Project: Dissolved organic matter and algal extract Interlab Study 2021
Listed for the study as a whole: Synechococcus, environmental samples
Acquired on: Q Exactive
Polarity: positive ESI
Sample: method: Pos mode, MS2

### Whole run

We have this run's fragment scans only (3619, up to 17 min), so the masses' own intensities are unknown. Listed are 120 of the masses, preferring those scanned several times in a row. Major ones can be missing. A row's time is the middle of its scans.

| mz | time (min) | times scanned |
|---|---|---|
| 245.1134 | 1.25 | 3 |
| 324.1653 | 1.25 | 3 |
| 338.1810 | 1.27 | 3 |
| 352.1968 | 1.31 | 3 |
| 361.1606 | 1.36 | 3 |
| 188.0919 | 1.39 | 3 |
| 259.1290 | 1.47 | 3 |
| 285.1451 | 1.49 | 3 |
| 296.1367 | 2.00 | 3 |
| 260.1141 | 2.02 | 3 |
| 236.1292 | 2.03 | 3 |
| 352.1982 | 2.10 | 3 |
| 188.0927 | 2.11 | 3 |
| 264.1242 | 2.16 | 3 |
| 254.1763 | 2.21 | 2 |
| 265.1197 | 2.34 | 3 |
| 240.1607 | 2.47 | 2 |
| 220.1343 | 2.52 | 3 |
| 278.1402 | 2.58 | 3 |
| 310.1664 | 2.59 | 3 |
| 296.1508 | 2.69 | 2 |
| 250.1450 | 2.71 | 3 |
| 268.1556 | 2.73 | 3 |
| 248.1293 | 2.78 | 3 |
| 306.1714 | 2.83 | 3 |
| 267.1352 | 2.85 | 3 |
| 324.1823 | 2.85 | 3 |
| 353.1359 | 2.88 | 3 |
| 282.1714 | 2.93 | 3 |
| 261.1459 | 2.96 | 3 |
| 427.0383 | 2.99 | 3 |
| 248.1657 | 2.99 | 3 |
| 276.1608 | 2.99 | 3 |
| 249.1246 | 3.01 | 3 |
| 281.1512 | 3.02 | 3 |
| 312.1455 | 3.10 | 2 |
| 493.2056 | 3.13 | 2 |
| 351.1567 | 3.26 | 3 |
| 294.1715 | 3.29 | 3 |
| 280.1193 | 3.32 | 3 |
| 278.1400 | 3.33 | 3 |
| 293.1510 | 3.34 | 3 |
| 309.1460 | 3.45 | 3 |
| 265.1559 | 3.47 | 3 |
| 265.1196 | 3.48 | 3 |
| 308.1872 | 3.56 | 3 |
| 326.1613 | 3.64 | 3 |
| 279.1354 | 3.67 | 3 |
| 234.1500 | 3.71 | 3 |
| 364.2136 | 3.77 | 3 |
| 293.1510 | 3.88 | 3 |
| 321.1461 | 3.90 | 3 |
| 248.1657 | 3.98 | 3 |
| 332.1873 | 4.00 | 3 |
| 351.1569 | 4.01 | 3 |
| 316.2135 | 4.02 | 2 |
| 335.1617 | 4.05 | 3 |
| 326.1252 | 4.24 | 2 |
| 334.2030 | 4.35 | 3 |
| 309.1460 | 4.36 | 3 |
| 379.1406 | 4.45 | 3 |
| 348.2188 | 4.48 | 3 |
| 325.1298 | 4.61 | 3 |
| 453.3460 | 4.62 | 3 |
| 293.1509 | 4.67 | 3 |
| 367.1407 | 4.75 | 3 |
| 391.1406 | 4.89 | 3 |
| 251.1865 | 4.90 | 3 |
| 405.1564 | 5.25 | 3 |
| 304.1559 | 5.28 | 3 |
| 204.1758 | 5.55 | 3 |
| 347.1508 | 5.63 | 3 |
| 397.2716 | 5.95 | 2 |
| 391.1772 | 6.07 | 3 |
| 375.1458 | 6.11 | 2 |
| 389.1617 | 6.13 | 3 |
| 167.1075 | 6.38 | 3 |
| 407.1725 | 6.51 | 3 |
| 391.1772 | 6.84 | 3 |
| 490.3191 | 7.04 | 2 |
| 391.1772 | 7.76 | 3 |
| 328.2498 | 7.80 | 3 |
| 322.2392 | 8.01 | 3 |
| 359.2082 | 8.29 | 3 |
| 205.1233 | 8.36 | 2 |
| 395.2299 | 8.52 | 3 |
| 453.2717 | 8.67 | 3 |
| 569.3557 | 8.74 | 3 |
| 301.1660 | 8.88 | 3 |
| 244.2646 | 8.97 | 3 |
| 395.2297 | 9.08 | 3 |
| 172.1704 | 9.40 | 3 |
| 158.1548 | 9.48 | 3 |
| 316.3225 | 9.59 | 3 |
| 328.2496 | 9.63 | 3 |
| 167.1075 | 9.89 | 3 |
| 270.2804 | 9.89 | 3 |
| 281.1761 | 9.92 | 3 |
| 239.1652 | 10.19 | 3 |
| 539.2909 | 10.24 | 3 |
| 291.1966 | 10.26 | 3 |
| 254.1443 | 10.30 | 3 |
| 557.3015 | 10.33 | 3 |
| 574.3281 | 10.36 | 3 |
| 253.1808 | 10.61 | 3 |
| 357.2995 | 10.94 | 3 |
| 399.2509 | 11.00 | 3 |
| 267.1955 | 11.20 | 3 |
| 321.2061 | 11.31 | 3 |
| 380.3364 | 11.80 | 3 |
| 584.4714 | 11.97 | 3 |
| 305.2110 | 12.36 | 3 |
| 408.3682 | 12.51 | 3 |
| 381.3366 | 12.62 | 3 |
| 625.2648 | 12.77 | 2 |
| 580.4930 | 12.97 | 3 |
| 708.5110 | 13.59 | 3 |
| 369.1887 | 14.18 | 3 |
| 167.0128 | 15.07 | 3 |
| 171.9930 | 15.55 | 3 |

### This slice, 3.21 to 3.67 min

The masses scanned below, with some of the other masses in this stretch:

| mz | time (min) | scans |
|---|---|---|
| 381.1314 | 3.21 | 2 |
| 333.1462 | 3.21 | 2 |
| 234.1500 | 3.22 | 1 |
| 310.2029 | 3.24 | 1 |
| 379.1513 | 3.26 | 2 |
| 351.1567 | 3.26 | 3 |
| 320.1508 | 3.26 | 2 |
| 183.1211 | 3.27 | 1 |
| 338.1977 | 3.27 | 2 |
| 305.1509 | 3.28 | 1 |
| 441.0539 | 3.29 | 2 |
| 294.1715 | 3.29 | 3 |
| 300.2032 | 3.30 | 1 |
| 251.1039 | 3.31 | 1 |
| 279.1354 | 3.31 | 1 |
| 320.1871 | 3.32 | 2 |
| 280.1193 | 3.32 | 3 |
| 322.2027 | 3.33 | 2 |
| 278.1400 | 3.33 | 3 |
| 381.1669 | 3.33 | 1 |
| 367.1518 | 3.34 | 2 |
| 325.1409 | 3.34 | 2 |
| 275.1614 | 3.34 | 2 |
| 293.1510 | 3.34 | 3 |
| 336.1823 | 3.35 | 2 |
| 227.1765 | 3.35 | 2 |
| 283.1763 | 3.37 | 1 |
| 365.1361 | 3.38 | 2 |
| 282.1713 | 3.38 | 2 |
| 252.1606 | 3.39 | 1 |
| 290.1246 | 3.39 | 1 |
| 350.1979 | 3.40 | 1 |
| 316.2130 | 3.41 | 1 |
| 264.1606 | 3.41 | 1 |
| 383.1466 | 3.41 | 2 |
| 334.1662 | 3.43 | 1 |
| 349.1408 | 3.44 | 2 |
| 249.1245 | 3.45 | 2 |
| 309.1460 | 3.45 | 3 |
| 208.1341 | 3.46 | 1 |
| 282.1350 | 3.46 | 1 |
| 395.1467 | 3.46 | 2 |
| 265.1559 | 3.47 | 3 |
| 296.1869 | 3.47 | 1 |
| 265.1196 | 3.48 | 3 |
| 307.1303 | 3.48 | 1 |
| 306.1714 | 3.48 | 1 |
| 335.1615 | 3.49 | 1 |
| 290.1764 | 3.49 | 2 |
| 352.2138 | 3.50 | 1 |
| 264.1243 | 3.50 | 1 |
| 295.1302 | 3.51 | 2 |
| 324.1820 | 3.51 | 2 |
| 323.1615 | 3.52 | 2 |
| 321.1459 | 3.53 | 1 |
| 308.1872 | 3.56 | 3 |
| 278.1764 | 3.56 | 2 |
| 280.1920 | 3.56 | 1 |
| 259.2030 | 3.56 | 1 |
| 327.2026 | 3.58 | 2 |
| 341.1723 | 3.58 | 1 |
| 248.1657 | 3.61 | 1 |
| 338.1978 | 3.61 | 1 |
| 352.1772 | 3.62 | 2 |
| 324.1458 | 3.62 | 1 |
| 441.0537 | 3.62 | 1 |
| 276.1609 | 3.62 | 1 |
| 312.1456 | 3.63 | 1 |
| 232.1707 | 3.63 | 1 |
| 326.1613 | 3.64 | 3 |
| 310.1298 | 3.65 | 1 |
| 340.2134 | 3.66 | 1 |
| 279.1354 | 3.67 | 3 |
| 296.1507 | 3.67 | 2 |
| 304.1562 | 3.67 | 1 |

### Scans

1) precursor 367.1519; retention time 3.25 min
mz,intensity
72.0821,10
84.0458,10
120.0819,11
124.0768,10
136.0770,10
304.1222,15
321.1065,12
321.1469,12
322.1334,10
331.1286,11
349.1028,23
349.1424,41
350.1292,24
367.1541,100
Likely formula C17H22N2O7 ([M+H]+, ion C17H23N2O7+).
Peaks: 72.0821 = C4H10N+; 84.0458 = C4H6NO+; 120.0819 = C8H10N+; 124.0768 = C7H10NO+; 136.0770 = C8H10NO+; 321.1469 = C16H21N2O5+ loss of CH2O2; 349.1424 = C17H21N2O6+ loss of H2O; 367.1541 = C17H23N2O7+ precursor

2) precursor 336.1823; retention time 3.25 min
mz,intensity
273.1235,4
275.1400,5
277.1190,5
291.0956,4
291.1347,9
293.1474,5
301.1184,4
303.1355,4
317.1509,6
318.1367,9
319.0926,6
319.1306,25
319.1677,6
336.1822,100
Best ion formula, uncertain: C19H22N5O+. The call may need more than this one scan.

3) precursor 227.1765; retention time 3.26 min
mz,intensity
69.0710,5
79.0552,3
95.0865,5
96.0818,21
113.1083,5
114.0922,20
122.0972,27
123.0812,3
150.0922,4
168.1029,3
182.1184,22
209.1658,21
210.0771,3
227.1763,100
Best ion formula, uncertain: C12H23N2O2+. A better scan would help confirm this.
Peaks: 69.0710 = C5H9+; 79.0552 = C6H7+; 95.0865 = C7H11+; 96.0818 = C6H10N+; 113.1083 = C6H13N2+; 114.0922 = C6H12NO+; 122.0972 = C8H12N+; 150.0922 = C9H12NO+; 168.1029 = C9H14NO2+ loss of C3H9N; 182.1184 = C10H16NO2+ loss of C2H7N; 209.1658 = C12H21N2O+ loss of H2O; 227.1763 = C12H23N2O2+ precursor

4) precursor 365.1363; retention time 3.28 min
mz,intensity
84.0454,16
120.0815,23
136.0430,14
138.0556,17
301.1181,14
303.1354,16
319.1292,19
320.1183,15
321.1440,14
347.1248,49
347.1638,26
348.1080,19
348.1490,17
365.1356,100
Best ion formula, uncertain: C17H21N2O7+. A better scan would help confirm this.
Peaks: 84.0454 = C4H6NO+; 120.0815 = C8H10N+; 138.0556 = C7H8NO2+; 301.1181 = C13H19NO7+•; 303.1354 = C16H19N2O4+ loss of CH2O3; 319.1292 = C16H19N2O5+ loss of CH2O2; 347.1248 = C17H19N2O6+ loss of H2O; 365.1356 = C17H21N2O7+ precursor

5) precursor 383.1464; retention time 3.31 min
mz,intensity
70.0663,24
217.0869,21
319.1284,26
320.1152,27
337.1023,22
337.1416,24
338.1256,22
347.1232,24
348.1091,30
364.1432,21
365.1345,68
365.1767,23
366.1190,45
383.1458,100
Reads as calcium adduct ion (CaC17H29NO4S+).

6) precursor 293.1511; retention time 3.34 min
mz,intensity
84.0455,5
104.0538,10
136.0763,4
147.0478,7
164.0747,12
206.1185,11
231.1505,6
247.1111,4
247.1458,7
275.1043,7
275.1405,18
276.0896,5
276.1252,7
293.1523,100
Best ion formula, uncertain: C15H21N2O4+.
Peaks: 84.0455 = C4H6NO+; 136.0763 = C8H10NO+; 206.1185 = C12H16NO2+ loss of C3H5NO2; 231.1505 = C14H19N2O+ loss of CH2O3; 247.1458 = C14H19N2O2+ loss of CH2O2; 275.1405 = C15H19N2O3+ loss of H2O; 276.1252 = C15H18NO4+ loss of NH3; 293.1523 = C15H21N2O4+ precursor

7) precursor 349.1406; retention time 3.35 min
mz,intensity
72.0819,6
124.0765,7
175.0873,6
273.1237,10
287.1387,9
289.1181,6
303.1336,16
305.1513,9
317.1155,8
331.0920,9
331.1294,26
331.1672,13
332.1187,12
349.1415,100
Mass differences fit H2O to 331.1294, CH4O to 317.1155, CO2 to 305.1513. By mass alone: 124.0765 C7H10NO+, 72.0819 C4H10N+.

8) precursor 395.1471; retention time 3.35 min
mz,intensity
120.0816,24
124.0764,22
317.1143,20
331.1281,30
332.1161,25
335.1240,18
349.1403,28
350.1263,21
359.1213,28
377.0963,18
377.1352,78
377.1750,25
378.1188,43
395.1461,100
Best ion formula, uncertain: C18H23N2O8+. A better scan would help confirm this.
Peaks: 120.0816 = C8H10N+; 124.0764 = C7H10NO+; 317.1143 = C16H17N2O5+ loss of C2H6O3; 331.1281 = C14H21NO8+•; 332.1161 = C17H18NO6+ loss of CH5NO2; 349.1403 = C17H21N2O6+ loss of CH2O2; 350.1263 = C17H20NO7+ loss of CH3NO; 377.1352 = C18H21N2O7+ loss of H2O; 378.1188 = C18H20NO8+ loss of NH3; 395.1461 = C18H23N2O8+ precursor

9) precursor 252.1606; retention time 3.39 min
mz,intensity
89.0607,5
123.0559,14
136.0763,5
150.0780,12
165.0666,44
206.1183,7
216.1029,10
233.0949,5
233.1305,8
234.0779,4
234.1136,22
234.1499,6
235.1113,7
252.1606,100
Best ion formula, uncertain: C14H22NO3+.

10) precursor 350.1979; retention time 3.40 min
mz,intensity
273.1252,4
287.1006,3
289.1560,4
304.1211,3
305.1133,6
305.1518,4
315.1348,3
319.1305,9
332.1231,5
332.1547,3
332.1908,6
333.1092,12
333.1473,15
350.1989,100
Unknown.

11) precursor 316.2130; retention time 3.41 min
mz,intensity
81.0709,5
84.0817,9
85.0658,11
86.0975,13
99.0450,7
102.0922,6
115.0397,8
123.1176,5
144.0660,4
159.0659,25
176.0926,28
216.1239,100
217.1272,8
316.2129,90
[M+H]+ of C16H29NO5; best candidate, uncertain: COC(=O)CCC(=O)OCCN1C(C)(C)CC(O)CC1(C)C.
Peaks: 81.0709 = C6H9+; 84.0817 = C5H10N+; 85.0658 = C5H9O+; 86.0975 = C5H12N+; 99.0450 = C5H7O2+; 102.0922 = C5H12NO+; 115.0397 = C5H7O3+; 123.1176 = C9H15+; 144.0660 = C6H10NO3+; 159.0659 = C7H11O4+; 176.0926 = C7H14NO4+; 216.1239 = C10H18NO4+; 316.2129 = C16H30NO5+ precursor
Chance of each structure for C16H29NO5 [M+H]+: COC(=O)CCC(=O)OCCN1C(C)(C)CC(O)CC1(C)C 0.62; C=C(CC(=O)OC)OOCCN1C(C)(C)CC(O)CC1(C)C 0.06; COC(=O)CCC(=O)OCCN1C(C)(C)CCC(O)C1(C)C 0.03; not listed 0.29

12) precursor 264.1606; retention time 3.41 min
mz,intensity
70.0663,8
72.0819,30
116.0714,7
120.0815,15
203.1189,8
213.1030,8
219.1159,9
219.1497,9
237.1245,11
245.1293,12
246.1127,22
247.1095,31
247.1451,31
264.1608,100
Likely formula C15H21NO3 ([M+H]+, ion C15H22NO3+).

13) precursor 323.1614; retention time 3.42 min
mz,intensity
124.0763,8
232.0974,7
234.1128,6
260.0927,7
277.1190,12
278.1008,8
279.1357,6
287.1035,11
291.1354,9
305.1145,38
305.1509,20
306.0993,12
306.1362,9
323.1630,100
Best ion formula, uncertain: C16H23N2O5+. A better scan would help confirm this.
Peaks: 124.0763 = C7H10NO+; 232.0974 = C13H14NO3+ loss of C3H9NO2; 234.1128 = C13H16NO3+ loss of C3H7NO2; 260.0927 = C14H14NO4+; 277.1190 = C14H17N2O4+ loss of C2H6O; 279.1357 = C14H19N2O4+ loss of C2H4O; 291.1354 = C15H19N2O4+ loss of CH4O; 305.1509 = C16H21N2O4+ loss of H2O; 306.1362 = C16H20NO5+ loss of NH3; 323.1630 = C16H23N2O5+ precursor

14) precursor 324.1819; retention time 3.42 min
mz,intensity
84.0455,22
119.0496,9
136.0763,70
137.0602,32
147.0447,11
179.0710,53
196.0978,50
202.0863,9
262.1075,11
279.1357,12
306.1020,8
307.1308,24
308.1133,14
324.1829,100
Likely formula C17H25NO5 ([M+H]+, ion C17H26NO5+). Likely class: Carboxylic acids and derivatives.
Peaks: 84.0455 = C4H6NO+; 119.0496 = C8H7O+; 136.0763 = C8H10NO+; 137.0602 = C8H9O2+; 147.0447 = C9H7O2+; 179.0710 = C10H11O3+; 196.0978 = C10H14NO3+; 324.1829 = C17H26NO5+ precursor

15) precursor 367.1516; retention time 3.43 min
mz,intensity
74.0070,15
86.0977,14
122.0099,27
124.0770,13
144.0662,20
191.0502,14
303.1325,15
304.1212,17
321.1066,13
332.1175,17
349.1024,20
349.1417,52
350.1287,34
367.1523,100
Composition C17H23N2O7+; not identified further. A better scan would help confirm this.
Peaks: 86.0977 = C5H12N+; 122.0099 = C2H4NO5+; 124.0770 = C7H10NO+; 144.0662 = C6H10NO3+; 303.1325 = C13H21NO7+•; 304.1212 = C16H18NO5+ loss of CH5NO2; 349.1417 = C17H21N2O6+ loss of H2O; 367.1523 = C17H23N2O7+ precursor

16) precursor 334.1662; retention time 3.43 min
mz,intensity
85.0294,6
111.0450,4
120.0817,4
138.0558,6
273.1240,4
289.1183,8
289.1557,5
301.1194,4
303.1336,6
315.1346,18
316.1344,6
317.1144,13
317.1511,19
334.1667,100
By mass alone: 120.0817 C8H10N+, 111.0450 C6H7O2+, 85.0294 C4H5O2+. Possible markers: 120.0817 (phenylalanine immonium).

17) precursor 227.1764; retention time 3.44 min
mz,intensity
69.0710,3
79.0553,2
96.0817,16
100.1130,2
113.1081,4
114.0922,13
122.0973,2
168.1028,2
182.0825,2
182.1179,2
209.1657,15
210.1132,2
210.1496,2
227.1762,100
Composition C12H23N2O2+; not identified further.
Peaks: 69.0710 = C5H9+; 79.0553 = C6H7+; 96.0817 = C6H10N+; 100.1130 = C6H14N+; 113.1081 = C6H13N2+; 114.0922 = C6H12NO+; 122.0973 = C8H12N+; 168.1028 = C9H14NO2+ loss of C3H9N; 182.1179 = C10H16NO2+ loss of C2H7N; 209.1657 = C12H21N2O+ loss of H2O; 210.1496 = C12H20NO2+ loss of NH3; 227.1762 = C12H23N2O2+ precursor

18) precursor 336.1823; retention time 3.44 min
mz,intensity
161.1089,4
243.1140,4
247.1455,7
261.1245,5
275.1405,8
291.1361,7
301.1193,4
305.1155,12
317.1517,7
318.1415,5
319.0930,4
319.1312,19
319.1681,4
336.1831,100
Likely metal adduct ion.

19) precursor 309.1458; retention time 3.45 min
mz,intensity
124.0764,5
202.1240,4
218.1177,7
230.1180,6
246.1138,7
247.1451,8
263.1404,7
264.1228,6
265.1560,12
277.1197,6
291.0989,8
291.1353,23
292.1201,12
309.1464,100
Composition C15H21N2O5+; not identified further.
Peaks: 124.0764 = C7H10NO+; 202.1240 = C13H16NO+; 230.1180 = C14H16NO2+ loss of CH5NO3; 246.1138 = C14H16NO3+ loss of CH5NO2; 247.1451 = C14H19N2O2+ loss of CH2O3; 263.1404 = C14H19N2O3+ loss of CH2O2; 265.1560 = C14H21N2O3+ loss of CO2; 277.1197 = C14H17N2O4+ loss of CH4O; 291.1353 = C15H19N2O4+ loss of H2O; 292.1201 = C15H18NO5+ loss of NH3; 309.1464 = C15H21N2O5+ precursor

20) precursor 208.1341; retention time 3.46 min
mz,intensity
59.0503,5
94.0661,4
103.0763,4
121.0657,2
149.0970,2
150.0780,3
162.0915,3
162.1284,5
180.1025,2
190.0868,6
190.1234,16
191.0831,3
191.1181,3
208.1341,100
Composition C12H18NO2+; not identified further.
Peaks: 59.0503 = C3H7O+; 94.0661 = C6H8N+; 103.0763 = C5H11O2+; 121.0657 = C8H9O+ loss of C4H9NO; 149.0970 = C10H13O+ loss of C2H5NO; 162.0915 = C10H12NO+ loss of C2H6O; 162.1284 = C11H16N+ loss of CH2O2; 180.1025 = C10H14NO2+ loss of C2H4; 190.1234 = C12H16NO+ loss of H2O; 208.1341 = C12H18NO2+ precursor

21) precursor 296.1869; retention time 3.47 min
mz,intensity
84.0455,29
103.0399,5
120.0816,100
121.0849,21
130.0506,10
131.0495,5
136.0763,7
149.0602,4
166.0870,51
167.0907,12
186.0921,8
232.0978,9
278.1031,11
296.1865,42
Best ion formula, uncertain: C16H26NO4+.
Peaks: 84.0455 = C4H6NO+; 103.0399 = C4H7O3+; 120.0816 = C8H10N+; 130.0506 = C5H8NO3+; 131.0495 = C9H7O+; 136.0763 = C8H10NO+; 166.0870 = C9H12NO2+; 296.1865 = C16H26NO4+ precursor

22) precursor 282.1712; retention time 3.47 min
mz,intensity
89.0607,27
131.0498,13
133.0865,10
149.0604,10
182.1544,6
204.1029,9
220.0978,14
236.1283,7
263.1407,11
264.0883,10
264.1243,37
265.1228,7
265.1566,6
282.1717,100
Likely formula C15H23NO4 ([M+H]+, ion C15H24NO4+).
Peaks: 131.0498 = C9H7O+; 149.0604 = C9H9O2+; 182.1544 = C11H20NO+; 204.1029 = C12H14NO2+; 220.0978 = C12H14NO3+; 282.1717 = C15H24NO4+ precursor

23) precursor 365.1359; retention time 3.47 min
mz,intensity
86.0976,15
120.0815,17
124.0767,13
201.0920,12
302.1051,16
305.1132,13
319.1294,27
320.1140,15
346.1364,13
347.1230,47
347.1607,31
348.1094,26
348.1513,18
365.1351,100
Best ion formula, uncertain: C17H21N2O7+. A better scan would help confirm this.
Peaks: 86.0976 = C5H12N+; 120.0815 = C8H10N+; 124.0767 = C7H10NO+; 201.0920 = C13H13O2+; 302.1051 = C16H16NO5+ loss of CH5NO2; 319.1294 = C16H19N2O5+ loss of CH2O2; 320.1140 = C16H18NO6+ loss of CH3NO; 348.1094 = C17H18NO7+ loss of NH3; 365.1351 = C17H21N2O7+ precursor

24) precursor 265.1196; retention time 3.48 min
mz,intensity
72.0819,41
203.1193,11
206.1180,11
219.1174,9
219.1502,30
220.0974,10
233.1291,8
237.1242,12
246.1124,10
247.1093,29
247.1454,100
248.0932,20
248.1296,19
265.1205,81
Composition C13H17N2O4+; not identified further. May be an in-source fragment.

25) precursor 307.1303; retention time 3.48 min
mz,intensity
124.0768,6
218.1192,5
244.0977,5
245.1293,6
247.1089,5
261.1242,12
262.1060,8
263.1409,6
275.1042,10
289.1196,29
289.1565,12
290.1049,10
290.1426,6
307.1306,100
Best ion formula, uncertain: C15H19N2O5+.
Peaks: 124.0768 = C7H10NO+; 218.1192 = C13H16NO2+ loss of C2H3NO3; 244.0977 = C14H14NO3+ loss of CH5NO2; 245.1293 = C14H17N2O2+ loss of CH2O3; 247.1089 = C13H15N2O3+ loss of C2H4O2; 261.1242 = C14H17N2O3+ loss of CH2O2; 263.1409 = C14H19N2O3+ loss of CO2; 275.1042 = C14H15N2O4+ loss of CH4O; 289.1196 = C15H17N2O4+ loss of H2O; 290.1049 = C15H16NO5+ loss of NH3; 307.1306 = C15H19N2O5+ precursor

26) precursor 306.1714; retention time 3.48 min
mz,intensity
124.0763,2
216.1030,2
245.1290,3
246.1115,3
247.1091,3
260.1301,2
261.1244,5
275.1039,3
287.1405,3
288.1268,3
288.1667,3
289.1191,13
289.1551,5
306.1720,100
Best ion formula, uncertain: C17H24NO4+.

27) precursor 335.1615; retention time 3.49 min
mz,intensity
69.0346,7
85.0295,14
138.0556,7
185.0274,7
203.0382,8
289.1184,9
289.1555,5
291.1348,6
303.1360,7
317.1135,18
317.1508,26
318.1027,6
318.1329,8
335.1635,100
Composition C17H23N2O5+; not identified further.
Peaks: 69.0346 = C4H5O+; 85.0295 = C4H5O2+; 138.0556 = C7H8NO2+; 289.1555 = C16H21N2O3+ loss of CH2O2; 291.1348 = C15H19N2O4+ loss of C2H4O; 303.1360 = C16H19N2O4+ loss of CH4O; 317.1508 = C17H21N2O4+ loss of H2O; 335.1635 = C17H23N2O5+ precursor

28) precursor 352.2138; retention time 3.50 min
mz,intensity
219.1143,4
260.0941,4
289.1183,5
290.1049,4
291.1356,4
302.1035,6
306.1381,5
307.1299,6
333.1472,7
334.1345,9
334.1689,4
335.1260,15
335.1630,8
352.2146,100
Best ion formula, uncertain: C19H30NO5+. Another ion of the same compound would help confirm this.

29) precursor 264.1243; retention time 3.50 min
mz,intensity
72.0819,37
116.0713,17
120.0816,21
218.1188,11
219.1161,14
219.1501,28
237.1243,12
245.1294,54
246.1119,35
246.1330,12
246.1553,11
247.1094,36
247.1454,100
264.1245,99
Likely formula C14H17NO4 ([M+H]+, ion C14H18NO4+).

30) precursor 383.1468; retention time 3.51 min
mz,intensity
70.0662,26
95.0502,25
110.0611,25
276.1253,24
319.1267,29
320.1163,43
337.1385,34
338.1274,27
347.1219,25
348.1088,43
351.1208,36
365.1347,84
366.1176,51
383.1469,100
Best ion formula, uncertain: C17H23N2O8+. A better scan would help confirm this.
Peaks: 70.0662 = C4H8N+; 95.0502 = C6H7O+; 110.0611 = C6H8NO+; 276.1253 = C15H18NO4+; 319.1267 = C13H21NO8+•; 320.1163 = C16H18NO6+ loss of CH5NO2; 348.1088 = C17H18NO7+ loss of H2O + NH3; 351.1208 = C16H19N2O7+ loss of CH4O; 365.1347 = C17H21N2O7+ loss of H2O; 383.1469 = C17H23N2O8+ precursor

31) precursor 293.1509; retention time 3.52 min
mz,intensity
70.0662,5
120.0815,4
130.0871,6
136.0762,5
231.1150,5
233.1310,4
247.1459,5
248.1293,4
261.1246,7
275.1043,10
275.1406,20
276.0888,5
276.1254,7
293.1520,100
Composition C15H21N2O4+; not identified further.
Peaks: 70.0662 = C4H8N+; 120.0815 = C8H10N+; 130.0871 = C6H12NO2+; 136.0762 = C8H10NO+; 231.1150 = C13H15N2O2+ loss of C2H6O2; 233.1310 = C13H17N2O2+ loss of C2H4O2; 247.1459 = C14H19N2O2+ loss of CH2O2; 248.1293 = C14H18NO3+ loss of CH3NO; 261.1246 = C14H17N2O3+ loss of CH4O; 275.1406 = C15H19N2O3+ loss of H2O; 276.1254 = C15H18NO4+ loss of NH3; 293.1520 = C15H21N2O4+ precursor

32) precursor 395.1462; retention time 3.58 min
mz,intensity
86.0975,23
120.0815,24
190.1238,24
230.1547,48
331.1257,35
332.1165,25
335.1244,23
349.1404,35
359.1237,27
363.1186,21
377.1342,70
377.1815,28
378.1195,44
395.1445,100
Mass differences fit NH3 to 378.1195, CH2O2 to 349.1404, C2H4O2 to 335.1244. By mass alone: 120.0815 C8H10N+, 86.0975 C5H12N+. Possible markers: 120.0815 (phenylalanine immonium), 86.0975 (leucine or isoleucine immonium). Tentative formulas, best first: C19H24FN2O4S+ 0.20; C22H23N2O3S+ 0.12.

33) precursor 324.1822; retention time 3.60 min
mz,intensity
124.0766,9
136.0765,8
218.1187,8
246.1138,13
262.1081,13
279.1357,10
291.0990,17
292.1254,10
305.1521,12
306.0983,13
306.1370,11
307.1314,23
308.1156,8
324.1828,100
Best ion formula, uncertain: C17H26NO5+. Another ion of the same compound would help confirm this.

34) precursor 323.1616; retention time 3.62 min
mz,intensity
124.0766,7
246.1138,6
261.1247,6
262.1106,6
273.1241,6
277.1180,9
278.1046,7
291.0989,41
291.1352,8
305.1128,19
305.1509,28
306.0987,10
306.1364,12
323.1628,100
Best ion formula, uncertain: C16H23N2O5+. A better scan would help confirm this.
Peaks: 124.0766 = C7H10NO+; 246.1138 = C14H16NO3+ loss of C2H7NO2; 261.1247 = C14H17N2O3+ loss of C2H6O2; 273.1241 = C15H17N2O3+; 278.1046 = C14H16NO5+ loss of C2H7N; 291.1352 = C15H19N2O4+ loss of CH4O; 305.1509 = C16H21N2O4+ loss of H2O; 306.1364 = C16H20NO5+ loss of NH3; 323.1628 = C16H23N2O5+ precursor

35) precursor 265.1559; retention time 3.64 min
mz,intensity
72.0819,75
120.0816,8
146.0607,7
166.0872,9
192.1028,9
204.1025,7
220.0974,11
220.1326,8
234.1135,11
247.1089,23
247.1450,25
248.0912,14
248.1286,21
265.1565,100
Likely formula C14H20N2O3 ([M+H]+, ion C14H21N2O3+). Likely class: Carboxylic acids and derivatives.
Peaks: 72.0819 = C4H10N+; 120.0816 = C8H10N+; 146.0607 = C9H8NO+; 166.0872 = C9H12NO2+ loss of C5H9NO; 192.1028 = C11H14NO2+ loss of C3H7NO; 204.1025 = C12H14NO2+ loss of C2H7NO; 220.0974 = C12H14NO3+ loss of C2H7N; 234.1135 = C13H16NO3+ loss of CH5N; 247.1450 = C14H19N2O2+ loss of H2O; 248.1286 = C14H18NO3+ loss of NH3; 265.1565 = C14H21N2O3+ precursor
Chance of each structure for C14H20N2O3 [M+H]+: Valylphenylalanine, CC(C)C(N)C(=O)NC(Cc1ccccc1)C(=O)O 0.11; not listed 0.89

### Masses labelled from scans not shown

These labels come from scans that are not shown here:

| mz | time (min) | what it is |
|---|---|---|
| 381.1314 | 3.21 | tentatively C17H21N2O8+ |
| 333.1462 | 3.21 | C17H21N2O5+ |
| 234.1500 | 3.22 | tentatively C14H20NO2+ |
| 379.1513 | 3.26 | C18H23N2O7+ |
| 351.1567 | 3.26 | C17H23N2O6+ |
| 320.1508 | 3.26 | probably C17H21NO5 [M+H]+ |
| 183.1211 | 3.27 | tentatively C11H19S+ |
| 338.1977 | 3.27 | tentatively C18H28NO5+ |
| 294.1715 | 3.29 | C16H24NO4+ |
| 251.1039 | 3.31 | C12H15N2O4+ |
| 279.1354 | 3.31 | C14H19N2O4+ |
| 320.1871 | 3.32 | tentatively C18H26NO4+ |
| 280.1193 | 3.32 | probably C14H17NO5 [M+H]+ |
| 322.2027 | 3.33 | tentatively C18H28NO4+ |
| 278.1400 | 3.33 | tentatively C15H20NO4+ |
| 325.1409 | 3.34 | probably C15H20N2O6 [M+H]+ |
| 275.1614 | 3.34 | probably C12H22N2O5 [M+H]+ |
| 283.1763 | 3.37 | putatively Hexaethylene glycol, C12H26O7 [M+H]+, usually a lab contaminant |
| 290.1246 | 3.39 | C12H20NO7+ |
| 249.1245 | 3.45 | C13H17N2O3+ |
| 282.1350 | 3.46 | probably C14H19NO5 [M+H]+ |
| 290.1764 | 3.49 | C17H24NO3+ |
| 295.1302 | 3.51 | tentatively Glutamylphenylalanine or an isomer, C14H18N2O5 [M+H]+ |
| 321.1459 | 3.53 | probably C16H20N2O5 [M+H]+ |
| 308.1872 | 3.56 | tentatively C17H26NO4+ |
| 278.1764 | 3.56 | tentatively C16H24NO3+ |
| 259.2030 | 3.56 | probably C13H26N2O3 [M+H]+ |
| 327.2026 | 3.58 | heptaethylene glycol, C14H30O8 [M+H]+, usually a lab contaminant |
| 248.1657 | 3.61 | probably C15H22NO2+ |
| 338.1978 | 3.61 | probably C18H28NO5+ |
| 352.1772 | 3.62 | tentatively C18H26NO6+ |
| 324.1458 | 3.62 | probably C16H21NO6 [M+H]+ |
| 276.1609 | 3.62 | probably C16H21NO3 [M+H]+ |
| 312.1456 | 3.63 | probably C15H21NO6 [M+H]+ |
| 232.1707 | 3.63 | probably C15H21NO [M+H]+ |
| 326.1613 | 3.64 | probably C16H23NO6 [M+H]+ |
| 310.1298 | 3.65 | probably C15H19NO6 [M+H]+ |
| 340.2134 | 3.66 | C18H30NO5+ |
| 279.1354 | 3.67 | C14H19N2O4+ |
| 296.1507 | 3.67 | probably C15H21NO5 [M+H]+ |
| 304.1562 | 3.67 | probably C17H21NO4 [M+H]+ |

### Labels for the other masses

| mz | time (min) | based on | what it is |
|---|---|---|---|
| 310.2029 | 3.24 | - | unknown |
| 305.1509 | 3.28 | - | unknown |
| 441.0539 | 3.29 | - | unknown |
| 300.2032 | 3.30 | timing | probably [M+NH4]+ of the molecule that gives 283.1763 (putatively Hexaethylene glycol), usually a lab contaminant |
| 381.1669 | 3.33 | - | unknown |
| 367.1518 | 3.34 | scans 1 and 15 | probably C17H22N2O7 [M+H]+ |
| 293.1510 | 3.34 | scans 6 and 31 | tentatively C15H21N2O4+ |
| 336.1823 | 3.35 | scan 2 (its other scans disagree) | tentatively C19H22N5O+ |
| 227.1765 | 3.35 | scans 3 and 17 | tentatively C12H23N2O2+ |
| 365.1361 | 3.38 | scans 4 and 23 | tentatively C17H21N2O7+ |
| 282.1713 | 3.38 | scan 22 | probably C15H23NO4 [M+H]+ |
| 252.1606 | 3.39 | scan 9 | tentatively C14H22NO3+ |
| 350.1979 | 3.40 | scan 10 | unknown |
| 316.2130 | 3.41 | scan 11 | tentatively COC(=O)CCC(=O)OCCN1C(C)(C)CC(O)CC1(C)C, C16H29NO5 [M+H]+, usually a lab contaminant |
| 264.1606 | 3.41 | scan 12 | probably C15H21NO3 [M+H]+ |
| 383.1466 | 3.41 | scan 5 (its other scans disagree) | probably a calcium adduct ion |
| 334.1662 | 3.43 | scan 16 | unknown |
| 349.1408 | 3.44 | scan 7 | unknown |
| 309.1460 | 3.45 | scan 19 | C15H21N2O5+ |
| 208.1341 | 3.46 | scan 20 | C12H18NO2+ |
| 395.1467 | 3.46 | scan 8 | tentatively C18H23N2O8+ |
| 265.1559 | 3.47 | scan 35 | probably C14H20N2O3 [M+H]+ |
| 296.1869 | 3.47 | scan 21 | tentatively C16H26NO4+ |
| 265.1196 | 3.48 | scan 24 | probably C13H17N2O4+ |
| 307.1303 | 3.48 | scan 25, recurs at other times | tentatively C15H19N2O5+ (perhaps background, or a peak's tail) |
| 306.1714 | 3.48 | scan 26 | tentatively C17H24NO4+ |
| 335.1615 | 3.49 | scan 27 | C17H23N2O5+ |
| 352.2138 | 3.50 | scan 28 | tentatively C19H30NO5+ |
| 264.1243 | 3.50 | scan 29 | probably C14H17NO4 [M+H]+ |
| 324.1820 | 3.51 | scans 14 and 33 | probably C17H25NO5 [M+H]+ |
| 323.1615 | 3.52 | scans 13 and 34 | tentatively C16H23N2O5+ |
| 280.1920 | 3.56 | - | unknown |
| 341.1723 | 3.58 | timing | probably [M+NH4]+ of the molecule that gives 324.1458 (C16H21NO6) |
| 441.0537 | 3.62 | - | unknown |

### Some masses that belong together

- At 3.37 min, 2 masses probably come from one molecule, putatively Hexaethylene glycol (C12H26O7), usually a lab contaminant: 283.1763 [M+H]+ and 300.2032 [M+NH4]+.
- At 3.62 min, 2 masses probably come from one molecule, C16H21NO6: 324.1458 [M+H]+ and 341.1723 [M+NH4]+.